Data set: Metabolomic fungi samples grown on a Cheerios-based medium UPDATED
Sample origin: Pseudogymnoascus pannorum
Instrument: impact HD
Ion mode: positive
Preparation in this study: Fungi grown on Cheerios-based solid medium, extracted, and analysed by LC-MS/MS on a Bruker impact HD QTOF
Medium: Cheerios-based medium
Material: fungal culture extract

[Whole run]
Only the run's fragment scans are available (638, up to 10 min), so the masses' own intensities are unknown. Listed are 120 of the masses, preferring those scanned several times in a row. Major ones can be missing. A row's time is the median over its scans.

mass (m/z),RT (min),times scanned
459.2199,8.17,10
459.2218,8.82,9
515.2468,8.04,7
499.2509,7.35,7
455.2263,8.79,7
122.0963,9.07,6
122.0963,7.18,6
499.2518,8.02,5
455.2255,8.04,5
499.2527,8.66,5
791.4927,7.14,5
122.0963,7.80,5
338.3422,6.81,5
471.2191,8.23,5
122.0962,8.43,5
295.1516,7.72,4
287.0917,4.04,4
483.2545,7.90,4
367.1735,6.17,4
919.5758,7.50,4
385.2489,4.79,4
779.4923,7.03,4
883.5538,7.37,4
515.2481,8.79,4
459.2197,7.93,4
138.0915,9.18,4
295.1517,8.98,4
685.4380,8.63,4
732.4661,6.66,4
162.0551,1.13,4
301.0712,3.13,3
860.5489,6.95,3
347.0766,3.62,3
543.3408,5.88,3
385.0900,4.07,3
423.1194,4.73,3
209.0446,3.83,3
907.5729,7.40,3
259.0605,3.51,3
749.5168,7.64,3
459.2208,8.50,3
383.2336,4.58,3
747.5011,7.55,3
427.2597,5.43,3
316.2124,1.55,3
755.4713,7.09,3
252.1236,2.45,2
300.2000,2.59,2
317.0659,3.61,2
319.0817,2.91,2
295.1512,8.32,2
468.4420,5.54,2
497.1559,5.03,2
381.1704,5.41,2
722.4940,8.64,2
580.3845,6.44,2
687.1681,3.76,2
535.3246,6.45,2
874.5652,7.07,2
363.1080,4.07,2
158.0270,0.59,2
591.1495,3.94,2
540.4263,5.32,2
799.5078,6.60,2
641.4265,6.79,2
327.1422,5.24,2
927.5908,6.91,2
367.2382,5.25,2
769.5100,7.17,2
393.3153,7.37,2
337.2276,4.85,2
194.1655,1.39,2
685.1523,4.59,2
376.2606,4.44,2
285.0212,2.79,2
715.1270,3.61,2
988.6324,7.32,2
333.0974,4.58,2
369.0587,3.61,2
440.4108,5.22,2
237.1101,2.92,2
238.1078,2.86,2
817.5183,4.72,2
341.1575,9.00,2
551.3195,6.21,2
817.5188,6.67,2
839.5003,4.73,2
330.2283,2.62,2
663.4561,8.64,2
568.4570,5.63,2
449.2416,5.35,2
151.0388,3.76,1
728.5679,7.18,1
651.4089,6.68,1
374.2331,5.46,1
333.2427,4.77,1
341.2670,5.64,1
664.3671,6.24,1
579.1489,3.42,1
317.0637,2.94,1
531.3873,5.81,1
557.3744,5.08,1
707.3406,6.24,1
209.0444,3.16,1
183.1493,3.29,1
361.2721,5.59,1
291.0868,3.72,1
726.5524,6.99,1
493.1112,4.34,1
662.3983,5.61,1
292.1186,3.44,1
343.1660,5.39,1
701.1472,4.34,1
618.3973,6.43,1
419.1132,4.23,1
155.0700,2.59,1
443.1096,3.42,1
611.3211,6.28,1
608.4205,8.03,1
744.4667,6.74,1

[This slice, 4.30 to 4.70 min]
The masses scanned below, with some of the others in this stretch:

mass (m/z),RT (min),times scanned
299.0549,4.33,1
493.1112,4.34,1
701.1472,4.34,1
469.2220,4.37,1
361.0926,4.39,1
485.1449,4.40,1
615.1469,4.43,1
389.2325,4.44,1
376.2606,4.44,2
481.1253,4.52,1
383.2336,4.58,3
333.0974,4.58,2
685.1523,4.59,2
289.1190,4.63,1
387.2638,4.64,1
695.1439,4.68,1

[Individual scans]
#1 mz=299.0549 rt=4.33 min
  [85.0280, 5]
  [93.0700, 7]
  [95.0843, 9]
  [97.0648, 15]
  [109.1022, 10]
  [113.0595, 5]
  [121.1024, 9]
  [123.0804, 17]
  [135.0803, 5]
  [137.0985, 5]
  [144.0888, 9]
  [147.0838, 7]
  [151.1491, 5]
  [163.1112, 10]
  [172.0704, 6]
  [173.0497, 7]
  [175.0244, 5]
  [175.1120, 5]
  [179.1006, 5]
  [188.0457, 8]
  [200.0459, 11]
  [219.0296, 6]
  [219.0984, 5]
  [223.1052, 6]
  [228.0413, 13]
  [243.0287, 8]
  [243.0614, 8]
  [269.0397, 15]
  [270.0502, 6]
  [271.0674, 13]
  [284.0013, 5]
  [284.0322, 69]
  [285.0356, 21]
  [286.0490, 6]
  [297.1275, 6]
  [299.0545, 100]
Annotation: The ion is C16H11O6+.

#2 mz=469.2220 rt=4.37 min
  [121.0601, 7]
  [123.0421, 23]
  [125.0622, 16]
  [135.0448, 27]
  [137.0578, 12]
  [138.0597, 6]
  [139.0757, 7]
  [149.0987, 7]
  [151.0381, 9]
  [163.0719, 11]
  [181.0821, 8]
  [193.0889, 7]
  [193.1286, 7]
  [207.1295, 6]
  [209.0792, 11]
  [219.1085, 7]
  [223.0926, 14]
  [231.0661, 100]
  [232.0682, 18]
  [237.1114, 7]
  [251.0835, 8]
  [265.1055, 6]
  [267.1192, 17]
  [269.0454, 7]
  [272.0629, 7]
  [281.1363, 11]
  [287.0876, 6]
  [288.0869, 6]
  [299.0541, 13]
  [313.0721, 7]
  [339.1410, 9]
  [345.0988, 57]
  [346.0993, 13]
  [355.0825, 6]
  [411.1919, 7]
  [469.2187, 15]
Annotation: The ion is C27H33O7+. This scan alone may not settle the call.

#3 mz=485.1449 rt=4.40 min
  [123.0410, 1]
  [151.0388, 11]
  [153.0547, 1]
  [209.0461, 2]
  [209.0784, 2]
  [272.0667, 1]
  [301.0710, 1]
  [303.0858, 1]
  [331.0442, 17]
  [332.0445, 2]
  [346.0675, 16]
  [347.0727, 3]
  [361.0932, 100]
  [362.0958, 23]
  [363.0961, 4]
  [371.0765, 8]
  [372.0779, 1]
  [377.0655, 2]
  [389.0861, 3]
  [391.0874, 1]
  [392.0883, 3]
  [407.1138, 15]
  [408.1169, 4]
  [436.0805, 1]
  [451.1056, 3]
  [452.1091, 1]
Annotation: Best ion formula, uncertain: C25H25O10+. Another ion of the same compound would help confirm this.

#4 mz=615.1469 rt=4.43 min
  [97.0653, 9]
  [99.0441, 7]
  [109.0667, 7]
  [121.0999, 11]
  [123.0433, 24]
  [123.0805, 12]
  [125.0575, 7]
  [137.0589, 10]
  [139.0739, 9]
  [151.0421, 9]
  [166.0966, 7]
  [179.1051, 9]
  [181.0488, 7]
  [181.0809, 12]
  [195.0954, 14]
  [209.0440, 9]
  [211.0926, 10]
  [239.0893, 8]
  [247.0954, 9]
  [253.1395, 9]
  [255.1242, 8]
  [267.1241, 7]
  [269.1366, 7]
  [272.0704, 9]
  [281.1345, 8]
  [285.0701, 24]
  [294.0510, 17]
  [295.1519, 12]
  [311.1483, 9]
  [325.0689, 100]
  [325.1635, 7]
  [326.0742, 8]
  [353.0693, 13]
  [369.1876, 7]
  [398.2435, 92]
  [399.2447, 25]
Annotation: Fragments with one fitting formula: 123.0805 C8H11O+, 99.0441 C5H7O2+, 97.0653 C6H9O+.

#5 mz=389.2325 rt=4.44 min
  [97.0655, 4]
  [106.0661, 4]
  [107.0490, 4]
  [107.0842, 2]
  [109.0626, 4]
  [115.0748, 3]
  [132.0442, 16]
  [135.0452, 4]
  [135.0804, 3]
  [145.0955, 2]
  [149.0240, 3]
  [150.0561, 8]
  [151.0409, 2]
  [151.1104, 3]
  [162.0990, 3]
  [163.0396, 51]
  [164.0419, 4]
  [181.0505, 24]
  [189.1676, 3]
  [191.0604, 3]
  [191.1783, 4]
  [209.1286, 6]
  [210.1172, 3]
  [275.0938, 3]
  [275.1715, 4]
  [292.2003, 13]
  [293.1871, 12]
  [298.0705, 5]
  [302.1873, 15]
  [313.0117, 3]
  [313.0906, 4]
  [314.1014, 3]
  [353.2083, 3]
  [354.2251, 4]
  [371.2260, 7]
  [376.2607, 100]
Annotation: The ion is C23H33O5+. This scan alone may not settle the call. Much of the strong signal is not assigned to this ion.

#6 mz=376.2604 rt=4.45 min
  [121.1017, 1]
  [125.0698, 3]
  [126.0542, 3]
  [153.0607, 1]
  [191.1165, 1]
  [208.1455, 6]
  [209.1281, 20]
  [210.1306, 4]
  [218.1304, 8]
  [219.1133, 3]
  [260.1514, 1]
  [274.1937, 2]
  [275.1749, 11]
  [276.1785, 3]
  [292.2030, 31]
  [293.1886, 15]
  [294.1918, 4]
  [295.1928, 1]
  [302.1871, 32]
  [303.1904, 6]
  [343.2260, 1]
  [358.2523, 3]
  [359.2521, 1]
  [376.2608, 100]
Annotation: Likely CC(C)(C)C(=O)Nc1cc(NC(=O)C(C)(C)C)cc(NC(=O)C(C)(C)C)c1 (C21H33N3O3, [M+H]+). Class: Benzene and substituted derivatives.
Peak assignments: 126.0542: C6H8NO2+; 208.1455: C13H20O2+•; 209.1281: C11H17N2O2+; 218.1304: C14H18O2+•; 219.1133: C12H15N2O2+; 275.1749: C16H23N2O2+ from *c1cc(NC(=O)C(C)(C)C)cc(NC(=O)C(C)(C)C)c1; 292.2030: C18H28O3+•; 293.1886: C19H23N3+•; 376.2608: C21H34N3O3+ precursor
Ranked candidates for C21H33N3O3 [M+H]+: CC(C)(C)C(=O)Nc1cc(NC(=O)C(C)(C)C)cc(NC(=O)C(C)(C)C)c1 0.71; none of these 0.29

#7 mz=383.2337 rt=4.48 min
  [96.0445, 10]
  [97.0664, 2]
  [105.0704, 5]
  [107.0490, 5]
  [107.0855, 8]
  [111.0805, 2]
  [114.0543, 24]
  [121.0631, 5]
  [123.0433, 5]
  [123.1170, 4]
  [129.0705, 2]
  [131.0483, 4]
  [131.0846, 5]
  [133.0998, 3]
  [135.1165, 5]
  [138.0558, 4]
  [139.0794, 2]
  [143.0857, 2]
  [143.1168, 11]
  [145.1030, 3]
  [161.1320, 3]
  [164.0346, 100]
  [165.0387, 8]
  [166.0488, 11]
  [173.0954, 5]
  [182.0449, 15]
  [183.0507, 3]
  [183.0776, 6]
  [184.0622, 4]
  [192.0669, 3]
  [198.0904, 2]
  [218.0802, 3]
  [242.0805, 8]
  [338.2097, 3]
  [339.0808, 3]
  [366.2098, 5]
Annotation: Candidate ion formulas, none certain: C23H31N2O3+ 0.81. Top candidate: [M+H]+ of C23H30N2O3. Assuming C23H31N2O3+: fragment formulas: 242.0805 C14H12NO3+, 173.0954 C12H13O+, 166.0488 C8H8NO3+, 164.0346 C8H6NO3+, 135.1165 C10H15+, 131.0846 C10H11+, 114.0543 C5H8NO2+, 107.0855 C8H11+, 107.0490 C7H7O+, 105.0704 C8H9+, 96.0445 C5H6NO+.

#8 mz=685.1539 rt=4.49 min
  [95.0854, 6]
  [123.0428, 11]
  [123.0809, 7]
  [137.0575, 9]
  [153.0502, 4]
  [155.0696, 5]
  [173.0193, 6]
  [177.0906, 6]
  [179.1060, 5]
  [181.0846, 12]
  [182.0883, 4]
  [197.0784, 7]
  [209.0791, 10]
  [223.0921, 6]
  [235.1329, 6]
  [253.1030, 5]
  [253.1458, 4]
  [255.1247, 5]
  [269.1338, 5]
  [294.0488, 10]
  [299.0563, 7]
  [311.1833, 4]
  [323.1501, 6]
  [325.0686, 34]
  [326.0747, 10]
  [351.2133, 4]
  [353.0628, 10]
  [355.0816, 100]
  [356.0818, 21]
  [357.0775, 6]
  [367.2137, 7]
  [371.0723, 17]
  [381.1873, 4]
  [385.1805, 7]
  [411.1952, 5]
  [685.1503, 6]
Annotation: Fragments with one fitting formula: 123.0809 C8H11O+, 95.0854 C7H11+.

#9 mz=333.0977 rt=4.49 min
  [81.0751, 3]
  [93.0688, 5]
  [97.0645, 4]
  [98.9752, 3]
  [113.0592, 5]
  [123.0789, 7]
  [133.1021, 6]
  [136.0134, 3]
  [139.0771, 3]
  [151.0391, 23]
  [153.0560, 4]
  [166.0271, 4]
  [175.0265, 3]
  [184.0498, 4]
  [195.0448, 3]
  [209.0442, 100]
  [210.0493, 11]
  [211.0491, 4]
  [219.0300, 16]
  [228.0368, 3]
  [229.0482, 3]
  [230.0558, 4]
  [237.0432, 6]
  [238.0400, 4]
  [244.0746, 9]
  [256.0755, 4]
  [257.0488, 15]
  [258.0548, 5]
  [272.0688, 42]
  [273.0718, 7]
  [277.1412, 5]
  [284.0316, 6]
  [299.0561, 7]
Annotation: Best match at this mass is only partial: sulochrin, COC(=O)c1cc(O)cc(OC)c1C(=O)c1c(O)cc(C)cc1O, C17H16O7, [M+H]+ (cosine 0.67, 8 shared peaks).

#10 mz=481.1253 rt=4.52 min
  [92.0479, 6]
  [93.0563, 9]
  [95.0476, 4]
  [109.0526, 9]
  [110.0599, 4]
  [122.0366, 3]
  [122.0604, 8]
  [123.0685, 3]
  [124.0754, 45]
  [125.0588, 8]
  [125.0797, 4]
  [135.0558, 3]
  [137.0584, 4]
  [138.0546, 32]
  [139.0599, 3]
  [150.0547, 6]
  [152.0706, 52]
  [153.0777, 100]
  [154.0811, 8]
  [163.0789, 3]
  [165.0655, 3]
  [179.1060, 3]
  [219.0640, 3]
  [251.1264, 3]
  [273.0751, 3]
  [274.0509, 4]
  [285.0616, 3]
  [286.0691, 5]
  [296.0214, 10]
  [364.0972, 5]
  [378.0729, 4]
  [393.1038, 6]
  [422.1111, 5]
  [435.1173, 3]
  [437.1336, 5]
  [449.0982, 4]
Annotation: Fragments with one fitting formula: 152.0706 C8H10NO2+, 138.0546 C7H8NO2+, 124.0754 C7H10NO+, 122.0604 C7H8NO+.

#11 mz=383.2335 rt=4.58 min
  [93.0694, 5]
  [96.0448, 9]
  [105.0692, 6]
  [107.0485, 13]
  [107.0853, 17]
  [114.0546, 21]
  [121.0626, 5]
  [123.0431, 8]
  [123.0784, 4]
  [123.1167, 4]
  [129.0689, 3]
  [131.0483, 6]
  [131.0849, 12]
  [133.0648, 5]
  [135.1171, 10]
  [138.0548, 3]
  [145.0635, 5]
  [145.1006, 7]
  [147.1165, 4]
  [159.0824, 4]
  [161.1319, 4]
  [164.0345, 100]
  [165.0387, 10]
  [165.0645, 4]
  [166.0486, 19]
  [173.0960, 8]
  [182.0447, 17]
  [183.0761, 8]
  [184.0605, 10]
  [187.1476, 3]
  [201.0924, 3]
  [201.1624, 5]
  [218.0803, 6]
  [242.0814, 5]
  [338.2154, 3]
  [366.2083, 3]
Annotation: Candidate ion formulas, none certain: C23H31N2O3+ 0.87. Top candidate: [M+H]+ of C23H30N2O3. Assuming C23H31N2O3+: fragment formulas: 242.0814 C14H12NO3+, 218.0803 C12H12NO3+, 183.0761 C8H11N2O3+, 173.0960 C12H13O+, 164.0345 C8H6NO3+, 161.1319 C12H17+, 147.1165 C11H15+, 145.1006 C11H13+, 135.1171 C10H15+, 133.0648 C9H9O+, 131.0849 C10H11+, 131.0483 C9H7O+, 114.0546 C5H8NO2+, 107.0853 C8H11+, 107.0485 C7H7O+, 105.0692 C8H9+, 96.0448 C5H6NO+, 93.0694 C7H9+.

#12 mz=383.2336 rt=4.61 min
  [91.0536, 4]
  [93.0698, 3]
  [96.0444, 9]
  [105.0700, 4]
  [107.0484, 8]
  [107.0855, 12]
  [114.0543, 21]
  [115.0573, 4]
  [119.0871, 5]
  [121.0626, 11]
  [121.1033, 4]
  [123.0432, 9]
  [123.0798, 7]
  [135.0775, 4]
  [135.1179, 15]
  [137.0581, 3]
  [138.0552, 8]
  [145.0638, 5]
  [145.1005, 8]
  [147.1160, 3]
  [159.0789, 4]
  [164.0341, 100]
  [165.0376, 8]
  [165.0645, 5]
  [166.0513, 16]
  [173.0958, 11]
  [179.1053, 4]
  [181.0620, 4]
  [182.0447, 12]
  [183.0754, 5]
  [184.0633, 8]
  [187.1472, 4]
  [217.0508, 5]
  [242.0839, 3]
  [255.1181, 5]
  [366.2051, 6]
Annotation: Candidate ion formulas, none certain: C23H31N2O3+ 0.83. Top candidate: [M+H]+ of C23H30N2O3. Assuming C23H31N2O3+: assigned product ions: 366.2051 C23H28NO3+, 187.1472 C14H19+, 183.0754 C8H11N2O3+, 173.0958 C12H13O+, 164.0341 C8H6NO3+, 145.1005 C11H13+, 145.0638 C10H9O+, 138.0552 C7H8NO2+, 123.0798 C8H11O+, 114.0543 C5H8NO2+, 107.0855 C8H11+, 107.0484 C7H7O+, 105.0700 C8H9+, 96.0444 C5H6NO+, 91.0536 C7H7+.

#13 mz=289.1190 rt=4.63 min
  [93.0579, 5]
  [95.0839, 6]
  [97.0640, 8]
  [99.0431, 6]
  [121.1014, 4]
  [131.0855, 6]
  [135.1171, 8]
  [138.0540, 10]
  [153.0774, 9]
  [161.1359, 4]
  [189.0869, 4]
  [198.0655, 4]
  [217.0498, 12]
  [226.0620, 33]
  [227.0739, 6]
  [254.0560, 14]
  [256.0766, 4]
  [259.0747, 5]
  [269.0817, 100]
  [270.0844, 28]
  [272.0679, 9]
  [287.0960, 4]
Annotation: The ion is C15H17N2O4+. This scan alone may not settle the call. Much of the strong signal is not assigned to this ion.

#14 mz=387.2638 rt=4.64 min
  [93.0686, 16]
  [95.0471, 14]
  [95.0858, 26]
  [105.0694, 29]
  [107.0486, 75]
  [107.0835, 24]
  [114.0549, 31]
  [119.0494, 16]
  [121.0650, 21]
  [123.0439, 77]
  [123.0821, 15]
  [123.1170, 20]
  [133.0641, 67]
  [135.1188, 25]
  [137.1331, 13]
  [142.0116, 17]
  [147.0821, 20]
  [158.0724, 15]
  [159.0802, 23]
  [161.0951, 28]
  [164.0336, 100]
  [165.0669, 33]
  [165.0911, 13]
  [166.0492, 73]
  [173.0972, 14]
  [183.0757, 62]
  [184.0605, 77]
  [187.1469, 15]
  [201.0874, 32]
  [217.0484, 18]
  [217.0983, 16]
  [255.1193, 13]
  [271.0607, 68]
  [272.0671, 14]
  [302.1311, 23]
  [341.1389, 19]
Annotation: Fragments with one fitting formula: 165.0911 C10H13O2+, 123.1170 C9H15+, 121.0650 C8H9O+, 114.0549 C5H8NO2+, 105.0694 C8H9+, 95.0858 C7H11+.

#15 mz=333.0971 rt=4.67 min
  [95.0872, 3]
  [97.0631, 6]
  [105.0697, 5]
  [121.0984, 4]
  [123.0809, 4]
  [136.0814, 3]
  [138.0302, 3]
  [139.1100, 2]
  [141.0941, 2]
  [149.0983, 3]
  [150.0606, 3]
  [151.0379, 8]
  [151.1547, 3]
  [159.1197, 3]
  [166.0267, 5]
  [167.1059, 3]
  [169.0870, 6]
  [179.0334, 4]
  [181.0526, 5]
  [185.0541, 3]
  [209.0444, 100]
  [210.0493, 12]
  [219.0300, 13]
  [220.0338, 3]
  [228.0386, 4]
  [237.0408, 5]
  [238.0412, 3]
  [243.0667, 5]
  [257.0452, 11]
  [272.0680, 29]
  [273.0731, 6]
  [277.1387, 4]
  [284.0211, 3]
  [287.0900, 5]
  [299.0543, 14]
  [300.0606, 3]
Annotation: [M+H]+ of C17H16O7; a weak lead is sulochrin, COC(=O)c1cc(O)cc(OC)c1C(=O)c1c(O)cc(C)cc1O or something close to it. Class: Benzene and substituted derivatives.
Peak assignments: 105.0697: C8H9+; 151.0379: C8H7O3+; 179.0334: C9H7O4+; 209.0444: C10H9O5+; 257.0452: C14H9O5+; 272.0680: C15H12O5+•; 299.0543: C16H11O6+
Ranked candidates for C17H16O7 [M+H]+: sulochrin, COC(=O)c1cc(O)cc(OC)c1C(=O)c1c(O)cc(C)cc1O 0.18; COC(=O)c1cc(OC)cc(O)c1C(=O)c1c(O)cc(C)cc1O 0.04; COC(=O)c1cc(O)cc(OC)c1C(=O)c1c(O)ccc(C)c1O 0.04; none of these 0.74

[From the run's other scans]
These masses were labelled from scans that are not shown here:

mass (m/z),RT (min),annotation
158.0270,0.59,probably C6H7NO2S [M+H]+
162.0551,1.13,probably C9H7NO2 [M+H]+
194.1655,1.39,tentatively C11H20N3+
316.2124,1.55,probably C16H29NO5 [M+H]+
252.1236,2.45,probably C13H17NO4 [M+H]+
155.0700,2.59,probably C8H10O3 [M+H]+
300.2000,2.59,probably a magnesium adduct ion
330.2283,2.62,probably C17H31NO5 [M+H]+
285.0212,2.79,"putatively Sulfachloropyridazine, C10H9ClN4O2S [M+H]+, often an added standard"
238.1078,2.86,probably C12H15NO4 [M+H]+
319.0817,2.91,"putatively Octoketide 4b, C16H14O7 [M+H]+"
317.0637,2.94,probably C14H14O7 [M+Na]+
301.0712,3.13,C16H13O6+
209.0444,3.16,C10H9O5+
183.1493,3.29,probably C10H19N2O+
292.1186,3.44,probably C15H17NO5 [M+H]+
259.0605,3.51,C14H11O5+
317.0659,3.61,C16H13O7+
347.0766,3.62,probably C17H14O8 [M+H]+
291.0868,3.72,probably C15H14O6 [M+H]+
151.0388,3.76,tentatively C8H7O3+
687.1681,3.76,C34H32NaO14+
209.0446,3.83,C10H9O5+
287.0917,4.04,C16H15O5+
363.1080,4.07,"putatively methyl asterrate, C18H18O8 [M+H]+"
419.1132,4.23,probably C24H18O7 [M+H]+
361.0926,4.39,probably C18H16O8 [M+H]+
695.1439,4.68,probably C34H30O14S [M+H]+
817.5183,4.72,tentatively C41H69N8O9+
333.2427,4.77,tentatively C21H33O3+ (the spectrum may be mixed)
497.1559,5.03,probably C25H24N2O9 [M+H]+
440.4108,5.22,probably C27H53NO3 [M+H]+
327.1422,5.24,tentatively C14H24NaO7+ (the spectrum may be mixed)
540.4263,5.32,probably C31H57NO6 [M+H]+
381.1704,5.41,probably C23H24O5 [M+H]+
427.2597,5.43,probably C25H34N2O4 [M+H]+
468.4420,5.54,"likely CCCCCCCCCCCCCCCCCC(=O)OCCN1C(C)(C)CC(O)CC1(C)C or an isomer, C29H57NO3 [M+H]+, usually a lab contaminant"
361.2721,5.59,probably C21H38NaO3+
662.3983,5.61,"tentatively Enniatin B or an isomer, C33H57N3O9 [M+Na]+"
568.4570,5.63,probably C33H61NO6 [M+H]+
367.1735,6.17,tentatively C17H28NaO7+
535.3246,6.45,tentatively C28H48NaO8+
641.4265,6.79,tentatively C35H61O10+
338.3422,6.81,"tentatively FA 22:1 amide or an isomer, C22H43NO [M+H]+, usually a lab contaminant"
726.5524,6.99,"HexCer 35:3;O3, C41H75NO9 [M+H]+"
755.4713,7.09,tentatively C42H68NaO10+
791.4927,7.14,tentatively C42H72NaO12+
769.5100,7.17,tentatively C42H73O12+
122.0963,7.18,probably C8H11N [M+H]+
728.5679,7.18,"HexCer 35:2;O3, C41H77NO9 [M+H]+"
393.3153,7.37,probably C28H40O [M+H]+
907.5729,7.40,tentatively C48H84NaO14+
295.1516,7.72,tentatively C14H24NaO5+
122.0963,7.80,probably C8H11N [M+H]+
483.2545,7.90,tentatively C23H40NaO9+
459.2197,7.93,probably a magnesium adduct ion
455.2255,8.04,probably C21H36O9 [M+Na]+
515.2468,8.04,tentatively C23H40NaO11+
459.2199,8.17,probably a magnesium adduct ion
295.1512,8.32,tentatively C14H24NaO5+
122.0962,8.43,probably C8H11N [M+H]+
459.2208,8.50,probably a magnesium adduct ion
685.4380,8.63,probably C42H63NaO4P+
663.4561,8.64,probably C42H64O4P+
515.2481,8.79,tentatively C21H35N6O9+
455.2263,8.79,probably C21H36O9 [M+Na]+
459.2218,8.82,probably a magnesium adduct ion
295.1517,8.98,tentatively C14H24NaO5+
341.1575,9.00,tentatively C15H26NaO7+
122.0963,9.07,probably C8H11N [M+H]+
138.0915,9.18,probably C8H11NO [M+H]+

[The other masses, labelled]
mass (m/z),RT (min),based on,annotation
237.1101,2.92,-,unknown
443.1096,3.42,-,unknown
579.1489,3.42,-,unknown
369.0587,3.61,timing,probably [M+Na]+ of the molecule that gives 347.0766 (C17H14O8)
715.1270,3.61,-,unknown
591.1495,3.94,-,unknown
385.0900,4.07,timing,probably [M+Na]+ of the molecule that gives 363.1080 (putatively methyl asterrate)
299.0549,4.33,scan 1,probably C16H11O6+
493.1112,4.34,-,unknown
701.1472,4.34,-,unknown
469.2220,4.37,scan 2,probably C27H33O7+
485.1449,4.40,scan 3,tentatively C25H25O10+
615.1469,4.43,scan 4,unknown
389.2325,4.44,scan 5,probably C23H33O5+ (the spectrum may be mixed)
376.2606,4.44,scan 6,"likely CC(C)(C)C(=O)Nc1cc(NC(=O)C(C)(C)C)cc(NC(=O)C(C)(C)C)c1, C21H33N3O3 [M+H]+, usually a lab contaminant"
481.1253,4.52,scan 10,unknown
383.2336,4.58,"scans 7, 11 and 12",unknown
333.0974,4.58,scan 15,"tentatively sulochrin or an isomer, C17H16O7 [M+H]+"
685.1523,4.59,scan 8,unknown
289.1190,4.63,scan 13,probably C15H17N2O4+ (the spectrum may be mixed)
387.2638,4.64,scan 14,unknown
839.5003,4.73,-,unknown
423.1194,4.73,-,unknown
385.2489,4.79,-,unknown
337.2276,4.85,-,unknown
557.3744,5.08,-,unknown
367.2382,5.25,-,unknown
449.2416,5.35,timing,probably [M+Na]+ of the molecule that gives 427.2597 (C25H34N2O4)
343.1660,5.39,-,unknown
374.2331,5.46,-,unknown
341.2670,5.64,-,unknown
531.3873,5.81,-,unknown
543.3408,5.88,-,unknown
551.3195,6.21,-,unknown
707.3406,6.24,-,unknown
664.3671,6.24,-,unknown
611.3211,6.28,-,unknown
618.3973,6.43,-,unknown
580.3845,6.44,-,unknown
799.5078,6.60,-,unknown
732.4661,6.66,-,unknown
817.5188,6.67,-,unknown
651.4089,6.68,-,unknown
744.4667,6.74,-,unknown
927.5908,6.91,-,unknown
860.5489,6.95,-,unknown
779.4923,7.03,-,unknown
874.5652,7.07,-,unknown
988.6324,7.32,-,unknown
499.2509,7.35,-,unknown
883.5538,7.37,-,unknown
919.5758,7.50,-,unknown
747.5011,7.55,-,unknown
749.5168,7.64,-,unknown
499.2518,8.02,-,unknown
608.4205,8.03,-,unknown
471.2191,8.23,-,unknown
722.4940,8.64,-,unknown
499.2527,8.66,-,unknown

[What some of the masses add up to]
- At 3.62 min, 2 masses probably come from one molecule, C17H14O8: 347.0766 [M+H]+ and 369.0587 [M+Na]+.
- At 4.07 min, 2 masses probably come from one molecule, putatively methyl asterrate (C18H18O8): 363.1080 [M+H]+ and 385.0900 [M+Na]+.
- At 5.43 min, 2 masses probably come from one molecule, C25H34N2O4: 427.2597 [M+H]+ and 449.2416 [M+Na]+.